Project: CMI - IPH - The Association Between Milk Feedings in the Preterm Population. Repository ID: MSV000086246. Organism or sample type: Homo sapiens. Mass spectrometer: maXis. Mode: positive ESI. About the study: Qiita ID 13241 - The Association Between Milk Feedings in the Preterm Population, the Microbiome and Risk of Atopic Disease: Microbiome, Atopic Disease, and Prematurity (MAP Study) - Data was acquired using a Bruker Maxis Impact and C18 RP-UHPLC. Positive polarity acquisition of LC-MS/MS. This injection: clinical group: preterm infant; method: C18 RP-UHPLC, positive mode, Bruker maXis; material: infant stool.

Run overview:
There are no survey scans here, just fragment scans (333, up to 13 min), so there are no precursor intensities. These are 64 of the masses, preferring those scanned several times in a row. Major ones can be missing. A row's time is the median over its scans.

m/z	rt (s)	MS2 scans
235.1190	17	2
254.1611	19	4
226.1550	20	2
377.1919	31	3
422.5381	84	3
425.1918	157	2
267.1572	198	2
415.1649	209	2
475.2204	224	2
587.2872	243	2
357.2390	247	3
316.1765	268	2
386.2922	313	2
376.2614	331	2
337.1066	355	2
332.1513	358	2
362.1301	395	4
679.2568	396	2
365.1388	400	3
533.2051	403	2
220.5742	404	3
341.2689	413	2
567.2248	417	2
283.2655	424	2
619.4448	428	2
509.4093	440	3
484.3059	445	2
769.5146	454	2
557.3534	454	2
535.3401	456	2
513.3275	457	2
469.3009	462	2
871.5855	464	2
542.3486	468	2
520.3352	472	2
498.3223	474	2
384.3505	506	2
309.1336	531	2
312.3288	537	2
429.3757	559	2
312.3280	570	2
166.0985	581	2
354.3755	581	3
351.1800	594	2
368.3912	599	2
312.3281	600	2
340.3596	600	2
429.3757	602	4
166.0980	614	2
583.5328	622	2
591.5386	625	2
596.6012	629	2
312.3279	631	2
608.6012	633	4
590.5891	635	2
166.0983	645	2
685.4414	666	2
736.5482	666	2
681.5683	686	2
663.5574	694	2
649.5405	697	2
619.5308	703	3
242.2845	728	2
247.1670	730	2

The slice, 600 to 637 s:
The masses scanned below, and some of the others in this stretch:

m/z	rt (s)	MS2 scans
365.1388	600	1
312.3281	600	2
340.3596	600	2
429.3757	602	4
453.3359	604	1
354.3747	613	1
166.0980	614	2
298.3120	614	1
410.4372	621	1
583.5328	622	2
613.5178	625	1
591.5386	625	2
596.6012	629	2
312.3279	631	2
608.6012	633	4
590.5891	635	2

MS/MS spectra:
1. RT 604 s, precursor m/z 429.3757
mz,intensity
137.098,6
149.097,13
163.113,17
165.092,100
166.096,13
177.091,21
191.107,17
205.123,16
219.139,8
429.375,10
Best ion formula, uncertain: C29H49O2+. This scan alone may not settle the call.
Peaks: 137.098 C9H13O+; 149.097 C10H13O+; 163.113 C11H15O+; 165.092 C10H13O2+; 177.091 C11H13O2+; 191.107 C12H15O2+; 205.123 C13H17O2+; 219.139 C14H19O2+; 429.375 precursor
Chance of each structure for C29H48O2 [M+H]+: 0.28 C=C(C)CCCC(C)CCCC(C)CCCC1(C)CCc2c(C)c(O)c(C)c(C)c2O1; 0.72 something else

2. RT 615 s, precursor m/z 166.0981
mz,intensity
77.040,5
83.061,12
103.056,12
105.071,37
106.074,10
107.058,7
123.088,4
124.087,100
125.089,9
Best ion formula, uncertain: C8H12N3O+.
Peaks: 77.040 C6H5+; 83.061 C4H7N2+; 124.087 C6H10N3+

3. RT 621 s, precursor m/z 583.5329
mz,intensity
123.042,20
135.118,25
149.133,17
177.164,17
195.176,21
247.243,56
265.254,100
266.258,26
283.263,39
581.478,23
Likely formula C36H70O5 ([M+H]+, ion C36H71O5+). This scan alone may not settle the call.
Peaks: 135.118 C10H15+; 149.133 C11H17+; 177.164 C13H21+; 195.176 C13H23O+; 247.243 C18H31+; 265.254 C18H33O+; 283.263 C18H35O2+
Chance of each structure for C36H70O5 [M+H]+: 0.11 12-(12-hydroxyoctadecanoyloxy)octadecanoic acid, CCCCCCC(O)CCCCCCCCCCC(=O)OC(CCCCCC)CCCCCCCCCCC(=O)O; 0.06 12-(7-hydroxyoctadecanoyloxy)octadecanoic acid, CCCCCCCCCCCC(O)CCCCCC(=O)OC(CCCCCC)CCCCCCCCCCC(=O)O; 0.04 18-(18-hydroxyoctadecanoyloxy)octadecanoic acid, O=C(O)CCCCCCCCCCCCCCCCCOC(=O)CCCCCCCCCCCCCCCCCO; 0.03 4-(12-hydroxyoctadecanoyloxy)octadecanoic acid, CCCCCCCCCCCCCCC(CCC(=O)O)OC(=O)CCCCCCCCCCC(O)CCCCCC; 0.03 12-hydroxyoctadecanoyl 12-hydroxyoctadecanoate, CCCCCCC(O)CCCCCCCCCCC(=O)OC(=O)CCCCCCCCCCC(O)CCCCCC; 0.73 something else

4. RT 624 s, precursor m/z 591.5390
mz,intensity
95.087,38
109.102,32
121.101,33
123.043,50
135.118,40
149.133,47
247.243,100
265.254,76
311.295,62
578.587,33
Best ion formula, uncertain: C38H71O4+. This scan alone may not settle the call.
Peaks: 95.087 C7H11+; 109.102 C8H13+; 121.101 C9H13+; 135.118 C10H15+; 149.133 C11H17+; 247.243 C18H31+; 265.254 C18H33O+; 311.295 C20H39O2+

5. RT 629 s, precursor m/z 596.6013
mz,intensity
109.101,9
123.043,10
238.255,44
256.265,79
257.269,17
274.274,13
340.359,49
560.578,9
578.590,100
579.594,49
A weak lead: Cer 38:0;O2, C38H77NO3, [M+H]+.
Peaks: 109.101 C8H13+; 238.255 C16H32N+; 256.265 C16H34NO+; 274.274 C16H36NO2+; 340.359 C22H46NO+; 560.578 C38H74NO+; 578.590 C38H76NO2+

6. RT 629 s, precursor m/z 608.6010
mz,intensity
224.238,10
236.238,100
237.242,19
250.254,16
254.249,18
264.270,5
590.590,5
A weak lead: Cer 39:1;O2, C39H77NO3, [M+H]+.
Peaks: 224.238 C15H30N+; 236.238 C16H30N+; 250.254 C17H32N+; 254.249 C16H32NO+; 264.270 C18H34N+; 590.590 C39H76NO2+

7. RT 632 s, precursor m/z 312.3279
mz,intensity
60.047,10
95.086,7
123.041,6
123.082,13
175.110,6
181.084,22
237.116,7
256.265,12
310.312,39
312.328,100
Likely formula C20H41NO ([M+H]+, ion C20H42NO+).

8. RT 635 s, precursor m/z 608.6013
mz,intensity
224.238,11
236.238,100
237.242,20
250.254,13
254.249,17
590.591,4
A weak lead: Cer 39:1;O2, C39H77NO3, [M+H]+.
Peaks: 224.238 C15H30N+; 236.238 C16H30N+; 250.254 C17H32N+; 254.249 C16H32NO+; 590.591 C39H76NO2+

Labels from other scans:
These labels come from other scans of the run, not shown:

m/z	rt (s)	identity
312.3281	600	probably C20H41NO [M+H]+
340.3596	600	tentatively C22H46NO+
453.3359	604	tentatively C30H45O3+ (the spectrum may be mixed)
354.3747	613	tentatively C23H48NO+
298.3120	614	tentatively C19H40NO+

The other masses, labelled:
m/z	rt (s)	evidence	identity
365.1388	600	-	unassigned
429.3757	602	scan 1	tentatively C29H49O2+
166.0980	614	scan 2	tentatively C8H12N3O+
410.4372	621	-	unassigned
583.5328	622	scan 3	probably C36H70O5 [M+H]+
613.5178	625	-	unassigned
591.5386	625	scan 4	tentatively C38H71O4+
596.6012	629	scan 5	tentatively Cer 38:0;O2, C38H77NO3 [M+H]+
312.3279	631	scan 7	probably C20H41NO [M+H]+
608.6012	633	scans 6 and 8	tentatively Cer 39:1;O2, C39H77NO3 [M+H]+
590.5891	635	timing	probably [M+H-H2O]+ of the molecule that gives 608.6012 (tentatively Cer 39:1;O2)

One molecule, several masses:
- At 633 s, 2 masses probably come from one molecule, tentatively Cer 39:1;O2 (C39H77NO3): 608.6012 [M+H]+ and 590.5891 [M+H-H2O]+.